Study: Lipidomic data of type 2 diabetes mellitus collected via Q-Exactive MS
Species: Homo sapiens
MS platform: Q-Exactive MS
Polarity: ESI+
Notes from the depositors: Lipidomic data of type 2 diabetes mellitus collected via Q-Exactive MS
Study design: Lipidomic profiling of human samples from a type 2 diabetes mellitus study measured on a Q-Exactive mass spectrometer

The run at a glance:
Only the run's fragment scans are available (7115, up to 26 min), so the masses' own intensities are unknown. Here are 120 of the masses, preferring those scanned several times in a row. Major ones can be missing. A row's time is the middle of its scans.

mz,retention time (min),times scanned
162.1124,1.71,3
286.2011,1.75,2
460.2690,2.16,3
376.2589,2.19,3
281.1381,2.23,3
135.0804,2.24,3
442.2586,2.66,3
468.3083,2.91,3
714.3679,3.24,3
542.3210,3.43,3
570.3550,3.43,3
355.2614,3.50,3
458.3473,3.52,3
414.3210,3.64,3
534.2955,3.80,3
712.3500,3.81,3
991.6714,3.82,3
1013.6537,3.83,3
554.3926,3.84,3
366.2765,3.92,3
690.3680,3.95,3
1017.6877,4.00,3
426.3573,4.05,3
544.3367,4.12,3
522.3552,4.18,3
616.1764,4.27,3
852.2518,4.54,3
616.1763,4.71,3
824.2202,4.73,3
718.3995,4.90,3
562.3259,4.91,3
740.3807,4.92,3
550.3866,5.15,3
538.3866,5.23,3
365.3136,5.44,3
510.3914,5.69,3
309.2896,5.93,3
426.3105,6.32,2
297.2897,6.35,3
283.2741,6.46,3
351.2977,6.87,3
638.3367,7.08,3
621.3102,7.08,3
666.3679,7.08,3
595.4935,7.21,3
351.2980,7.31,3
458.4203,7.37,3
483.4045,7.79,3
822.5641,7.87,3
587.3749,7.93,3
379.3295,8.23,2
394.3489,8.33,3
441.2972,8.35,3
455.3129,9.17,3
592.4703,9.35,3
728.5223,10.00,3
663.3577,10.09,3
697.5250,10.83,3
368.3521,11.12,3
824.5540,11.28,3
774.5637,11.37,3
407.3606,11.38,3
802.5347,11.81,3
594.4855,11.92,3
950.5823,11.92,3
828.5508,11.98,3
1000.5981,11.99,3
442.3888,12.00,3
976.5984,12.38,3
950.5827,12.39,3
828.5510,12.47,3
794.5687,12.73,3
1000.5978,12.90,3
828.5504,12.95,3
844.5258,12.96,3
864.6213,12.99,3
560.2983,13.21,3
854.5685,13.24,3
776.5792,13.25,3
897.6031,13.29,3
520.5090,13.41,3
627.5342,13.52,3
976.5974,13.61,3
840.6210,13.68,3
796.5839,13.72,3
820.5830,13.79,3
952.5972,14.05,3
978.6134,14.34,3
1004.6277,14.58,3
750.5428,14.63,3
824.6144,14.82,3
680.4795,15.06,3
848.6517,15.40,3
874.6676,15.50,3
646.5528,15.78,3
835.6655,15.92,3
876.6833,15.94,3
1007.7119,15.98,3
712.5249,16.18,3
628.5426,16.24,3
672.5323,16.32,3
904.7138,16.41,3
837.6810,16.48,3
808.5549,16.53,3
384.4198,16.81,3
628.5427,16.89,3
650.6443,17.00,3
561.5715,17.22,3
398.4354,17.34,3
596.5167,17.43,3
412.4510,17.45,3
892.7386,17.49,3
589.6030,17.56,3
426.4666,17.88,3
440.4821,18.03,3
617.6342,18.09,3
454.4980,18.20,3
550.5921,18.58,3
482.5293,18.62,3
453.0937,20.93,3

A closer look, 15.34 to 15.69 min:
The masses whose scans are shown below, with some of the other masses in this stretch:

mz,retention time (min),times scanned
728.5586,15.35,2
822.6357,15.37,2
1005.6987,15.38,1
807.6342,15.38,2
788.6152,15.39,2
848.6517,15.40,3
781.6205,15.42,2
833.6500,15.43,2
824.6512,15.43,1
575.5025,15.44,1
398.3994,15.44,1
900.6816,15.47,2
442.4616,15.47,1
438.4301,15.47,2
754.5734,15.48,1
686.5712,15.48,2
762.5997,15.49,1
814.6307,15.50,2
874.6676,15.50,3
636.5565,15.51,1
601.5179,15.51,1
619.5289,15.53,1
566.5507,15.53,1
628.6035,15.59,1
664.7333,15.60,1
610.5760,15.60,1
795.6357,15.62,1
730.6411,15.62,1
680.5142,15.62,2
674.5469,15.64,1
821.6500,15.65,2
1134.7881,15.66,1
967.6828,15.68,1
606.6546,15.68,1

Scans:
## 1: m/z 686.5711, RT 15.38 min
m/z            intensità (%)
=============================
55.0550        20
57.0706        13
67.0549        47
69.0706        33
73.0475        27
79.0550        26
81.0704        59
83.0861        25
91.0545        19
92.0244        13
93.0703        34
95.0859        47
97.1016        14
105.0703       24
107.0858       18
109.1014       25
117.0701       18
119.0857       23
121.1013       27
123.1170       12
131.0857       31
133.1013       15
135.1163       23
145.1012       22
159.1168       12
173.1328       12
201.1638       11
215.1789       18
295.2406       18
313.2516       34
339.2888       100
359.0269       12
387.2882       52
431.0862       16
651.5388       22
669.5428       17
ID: [M+NH4]+ of DG 18:1_22:5, C43H72O5 (rule-based lipid annotation). Double-bond positions are not determined.
Assigned peaks: 55.0550 C4H7+; 57.0706 C4H9+; 67.0549 C5H7+; 69.0706 C5H9+; 79.0550 C6H7+; 81.0704 C6H9+; 83.0861 C6H11+; 91.0545 C7H7+; 93.0703 C7H9+; 95.0859 C7H11+; 97.1016 C7H13+; 105.0703 C8H9+; 107.0858 C8H11+; 109.1014 C8H13+; 117.0701 C9H9+; 119.0857 C9H11+; 121.1013 C9H13+; 123.1170 C9H15+; 131.0857 C10H11+; 133.1013 C10H13+; 135.1163 C10H15+; 145.1012 C11H13+; 159.1168 C12H15+; 173.1328 C13H17+; 201.1638 C15H21+

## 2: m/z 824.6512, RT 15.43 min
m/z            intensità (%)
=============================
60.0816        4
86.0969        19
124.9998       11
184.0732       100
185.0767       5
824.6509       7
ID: [M+H]+ of PC O-40:4, C48H90NO7P (rule-based lipid annotation). Only the total of carbons and double bonds is known.
Assigned peaks: 60.0816 C3H10N+; 86.0969 C5H12N+; 124.9998 C2H6O4P+; 184.0732 C5H15NO4P+; 824.6509 C48H91NO7P+ (precursor)

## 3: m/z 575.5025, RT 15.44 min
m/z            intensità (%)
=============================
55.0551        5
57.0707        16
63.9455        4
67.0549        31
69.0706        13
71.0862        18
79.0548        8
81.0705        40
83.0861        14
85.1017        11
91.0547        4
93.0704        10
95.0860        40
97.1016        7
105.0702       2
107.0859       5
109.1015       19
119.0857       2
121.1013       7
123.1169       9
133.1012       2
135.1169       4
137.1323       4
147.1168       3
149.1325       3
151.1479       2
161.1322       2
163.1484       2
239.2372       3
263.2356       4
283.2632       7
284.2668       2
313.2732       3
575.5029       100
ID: C37H67O4+; most likely C37H68O5 as [M+H-H2O]+. No structure assigned. Likely class: Glycerolipids.
Assigned peaks: 55.0551 C4H7+; 57.0707 C4H9+; 67.0549 C5H7+; 69.0706 C5H9+; 71.0862 C5H11+; 79.0548 C6H7+; 81.0705 C6H9+; 83.0861 C6H11+; 85.1017 C6H13+; 91.0547 C7H7+; 93.0704 C7H9+; 95.0860 C7H11+; 97.1016 C7H13+; 105.0702 C8H9+; 107.0859 C8H11+; 109.1015 C8H13+; 119.0857 C9H11+; 121.1013 C9H13+; 123.1169 C9H15+; 133.1012 C10H13+; 135.1169 C10H15+; 137.1323 C10H17+; 147.1168 C11H15+; 149.1325 C11H17+; 151.1479 C11H19+; 161.1322 C12H17+; 163.1484 C12H19+; 239.2372 C16H31O+; 283.2632 C18H35O2+; 575.5029 C37H67O4+ (precursor)

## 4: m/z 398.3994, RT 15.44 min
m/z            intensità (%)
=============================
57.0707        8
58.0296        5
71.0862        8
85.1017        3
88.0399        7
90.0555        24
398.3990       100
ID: C25H52NO2+; most likely C25H51NO2 as [M+H]+. No structure assigned.
Assigned peaks: 57.0707 C4H9+; 58.0296 C2H4NO+; 71.0862 C5H11+; 85.1017 C6H13+; 88.0399 C3H6NO2+; 90.0555 C3H8NO2+; 398.3990 C25H52NO2+ (precursor)

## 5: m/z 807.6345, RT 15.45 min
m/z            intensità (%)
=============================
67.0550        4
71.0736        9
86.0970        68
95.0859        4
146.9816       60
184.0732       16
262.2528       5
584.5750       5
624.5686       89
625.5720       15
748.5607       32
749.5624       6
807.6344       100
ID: Lipid SM 40:2;O2 (C45H89N2O6P, [M+Na]+); chains and positions are not fixed.
Assigned peaks: 67.0550 C5H7+; 86.0970 C5H12N+; 95.0859 C7H11+; 146.9816 C2H5NaO4P+; 262.2528 C18H32N+; 584.5750 C38H75NNaO+; 624.5686 C40H75NNaO2+ loss of C5H14NO4P; 807.6344 C45H89N2NaO6P+ (precursor)

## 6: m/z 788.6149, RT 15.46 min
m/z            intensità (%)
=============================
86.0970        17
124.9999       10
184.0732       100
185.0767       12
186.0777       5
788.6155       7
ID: PC 36:1, C44H86NO8P, [M+H]+; phosphatidylcholine by its class-specific fragments. Sum composition; the individual chains are not resolved.
Assigned peaks: 86.0970 C5H12N+; 124.9999 C2H6O4P+; 184.0732 C5H15NO4P+; 788.6155 C44H87NO8P+ (precursor)

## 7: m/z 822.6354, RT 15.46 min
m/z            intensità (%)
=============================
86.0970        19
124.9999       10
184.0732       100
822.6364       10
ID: ether phosphatidylcholine; PC O-40:5; C48H88NO7P; [M+H]+. Only the total of carbons and double bonds is known.
Assigned peaks: 86.0970 C5H12N+; 124.9999 C2H6O4P+; 184.0732 C5H15NO4P+; 822.6364 C48H89NO7P+ (precursor)

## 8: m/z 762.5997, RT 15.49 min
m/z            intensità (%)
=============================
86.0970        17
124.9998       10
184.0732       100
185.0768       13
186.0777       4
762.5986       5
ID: PC 34:0, C42H84NO8P, [M+H]+; phosphatidylcholine by its class-specific fragments. Only the total of carbons and double bonds is known.
Assigned peaks: 86.0970 C5H12N+; 124.9998 C2H6O4P+; 184.0732 C5H15NO4P+; 762.5986 C42H85NO8P+ (precursor)

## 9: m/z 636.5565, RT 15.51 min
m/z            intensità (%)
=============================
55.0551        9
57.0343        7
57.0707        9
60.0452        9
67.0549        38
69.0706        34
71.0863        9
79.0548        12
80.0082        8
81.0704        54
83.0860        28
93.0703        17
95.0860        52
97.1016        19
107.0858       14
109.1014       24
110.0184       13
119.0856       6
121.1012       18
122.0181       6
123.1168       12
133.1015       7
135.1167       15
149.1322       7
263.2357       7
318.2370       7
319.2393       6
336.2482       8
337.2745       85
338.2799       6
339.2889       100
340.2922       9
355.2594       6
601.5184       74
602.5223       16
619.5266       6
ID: diacylglycerol; DG 18:1_18:2; C39H70O5; [M+NH4]+. Chain lengths come from the fragments; sn-positions and double-bond positions are open.
Assigned peaks: 55.0551 C4H7+; 57.0343 C3H5O+; 57.0707 C4H9+; 60.0452 C2H6NO+; 67.0549 C5H7+; 69.0706 C5H9+; 71.0863 C5H11+; 79.0548 C6H7+; 81.0704 C6H9+; 83.0860 C6H11+; 93.0703 C7H9+; 95.0860 C7H11+; 97.1016 C7H13+; 107.0858 C8H11+; 109.1014 C8H13+; 119.0856 C9H11+; 121.1012 C9H13+; 123.1168 C9H15+; 133.1015 C10H13+; 135.1167 C10H15+; 149.1322 C11H17+; 337.2745 C21H37O3+; 601.5184 C39H69O4+ loss of H2O + NH3

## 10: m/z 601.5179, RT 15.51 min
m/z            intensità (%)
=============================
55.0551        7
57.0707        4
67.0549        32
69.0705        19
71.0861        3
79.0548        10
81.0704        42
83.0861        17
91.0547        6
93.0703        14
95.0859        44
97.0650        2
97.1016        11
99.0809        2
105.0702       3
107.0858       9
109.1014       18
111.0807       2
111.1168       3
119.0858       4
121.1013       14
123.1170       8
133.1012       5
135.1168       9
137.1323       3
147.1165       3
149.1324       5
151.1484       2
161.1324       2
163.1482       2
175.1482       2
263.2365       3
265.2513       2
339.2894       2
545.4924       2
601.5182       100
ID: Elutes with scan 9, and together they fit one molecule, C39H70O5, as [M+NH4]+ there and [M+H-H2O]+ here. That would make the ion C39H69O4+.
Assigned peaks: 55.0551 C4H7+; 57.0707 C4H9+; 67.0549 C5H7+; 69.0705 C5H9+; 71.0861 C5H11+; 79.0548 C6H7+; 81.0704 C6H9+; 83.0861 C6H11+; 91.0547 C7H7+; 93.0703 C7H9+; 95.0859 C7H11+; 97.0650 C6H9O+; 97.1016 C7H13+; 99.0809 C6H11O+; 105.0702 C8H9+; 107.0858 C8H11+; 109.1014 C8H13+; 111.0807 C7H11O+; 111.1168 C8H15+; 119.0858 C9H11+; 121.1013 C9H13+; 123.1170 C9H15+; 133.1012 C10H13+; 135.1168 C10H15+; 137.1323 C10H17+; 147.1165 C11H15+; 149.1324 C11H17+; 151.1484 C11H19+; 161.1324 C12H17+; 163.1482 C12H19+; 175.1482 C13H19+; 339.2894 C21H39O3+; 545.4924 C36H65O3+ loss of C3H4O; 601.5182 C39H69O4+ (precursor)

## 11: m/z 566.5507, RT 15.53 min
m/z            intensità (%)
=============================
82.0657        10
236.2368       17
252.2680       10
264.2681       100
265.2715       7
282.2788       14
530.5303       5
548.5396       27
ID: Cer 18:1;O2/18:0, C36H71NO3, [M+H]+; ceramide by its class-specific fragments. Double-bond positions are not determined.
Assigned peaks: 82.0657 C5H8N+; 530.5303 C36H68NO+ loss of 2 H2O; 548.5396 C36H70NO2+ loss of H2O

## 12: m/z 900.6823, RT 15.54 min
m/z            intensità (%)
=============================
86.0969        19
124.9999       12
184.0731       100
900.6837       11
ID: Composition C54H95NO7P+; not identified further. Likely class: Glycerophospholipids.
Assigned peaks: 86.0969 C5H12N+; 124.9999 C2H6O4P+; 184.0731 C5H15NO4P+; 900.6837 C54H95NO7P+ (precursor)

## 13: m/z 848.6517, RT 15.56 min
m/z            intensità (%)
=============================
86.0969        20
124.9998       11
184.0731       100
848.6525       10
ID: Level 3: PC O-42:6 | C50H90NO7P | [M+H]+. Only the total of carbons and double bonds is known.
Assigned peaks: 86.0969 C5H12N+; 124.9998 C2H6O4P+; 184.0731 C5H15NO4P+; 848.6525 C50H91NO7P+ (precursor)

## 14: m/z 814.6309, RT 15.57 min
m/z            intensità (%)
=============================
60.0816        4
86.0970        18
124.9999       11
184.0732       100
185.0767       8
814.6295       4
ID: [M+H]+ of PC 38:2, C46H88NO8P (rule-based lipid annotation).
Assigned peaks: 60.0816 C3H10N+; 86.0970 C5H12N+; 124.9999 C2H6O4P+; 184.0732 C5H15NO4P+; 814.6295 C46H89NO8P+ (precursor)

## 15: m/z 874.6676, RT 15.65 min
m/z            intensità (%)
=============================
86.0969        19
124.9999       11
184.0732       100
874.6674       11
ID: [M+H]+ of PC O-44:7, C52H92NO7P (rule-based lipid annotation). Only the total of carbons and double bonds is known.
Assigned peaks: 86.0969 C5H12N+; 124.9999 C2H6O4P+; 184.0732 C5H15NO4P+; 874.6674 C52H93NO7P+ (precursor)

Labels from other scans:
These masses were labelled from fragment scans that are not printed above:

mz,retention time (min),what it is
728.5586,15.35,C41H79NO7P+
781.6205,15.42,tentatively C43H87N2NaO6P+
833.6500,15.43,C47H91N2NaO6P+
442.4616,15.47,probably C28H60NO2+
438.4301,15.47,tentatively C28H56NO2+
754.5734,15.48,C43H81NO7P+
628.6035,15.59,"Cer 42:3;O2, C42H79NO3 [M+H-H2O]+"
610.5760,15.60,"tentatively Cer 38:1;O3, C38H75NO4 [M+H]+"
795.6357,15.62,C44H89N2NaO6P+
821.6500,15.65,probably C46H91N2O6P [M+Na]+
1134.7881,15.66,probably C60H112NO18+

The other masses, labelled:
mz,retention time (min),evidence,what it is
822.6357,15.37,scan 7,"PC O-40:5, C48H88NO7P [M+H]+"
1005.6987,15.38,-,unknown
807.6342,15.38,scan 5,"SM 40:2;O2, C45H89N2O6P [M+Na]+"
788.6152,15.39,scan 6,"PC 36:1, C44H86NO8P [M+H]+"
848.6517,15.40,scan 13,"PC O-42:6, C50H90NO7P [M+H]+"
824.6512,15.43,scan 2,"PC O-40:4, C48H90NO7P [M+H]+"
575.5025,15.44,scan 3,probably C37H68O5 [M+H-H2O]+
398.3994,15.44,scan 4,probably C25H51NO2 [M+H]+
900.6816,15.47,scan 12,C54H95NO7P+
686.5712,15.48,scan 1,"DG 18:1_22:5, C43H72O5 [M+NH4]+"
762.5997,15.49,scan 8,"PC 34:0, C42H84NO8P [M+H]+"
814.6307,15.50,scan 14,"PC 38:2, C46H88NO8P [M+H]+"
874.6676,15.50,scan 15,"PC O-44:7, C52H92NO7P [M+H]+"
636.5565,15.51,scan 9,"DG 18:1_18:2, C39H70O5 [M+NH4]+"
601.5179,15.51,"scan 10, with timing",probably [M+H-H2O]+ of the molecule that gives 636.5565 (DG 18:1_18:2)
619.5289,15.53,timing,probably [M+H]+ of the molecule that gives 636.5565 (DG 18:1_18:2)
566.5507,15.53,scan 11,"Cer 18:1;O2/18:0, C36H71NO3 [M+H]+"
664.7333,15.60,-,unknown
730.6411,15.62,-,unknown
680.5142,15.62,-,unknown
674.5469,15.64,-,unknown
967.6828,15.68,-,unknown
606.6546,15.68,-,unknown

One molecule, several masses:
- At 15.51 min, 3 masses probably come from one molecule, DG 18:1_18:2 (C39H70O5): 636.5565 [M+NH4]+, 619.5289 [M+H]+ and 601.5179 [M+H-H2O]+.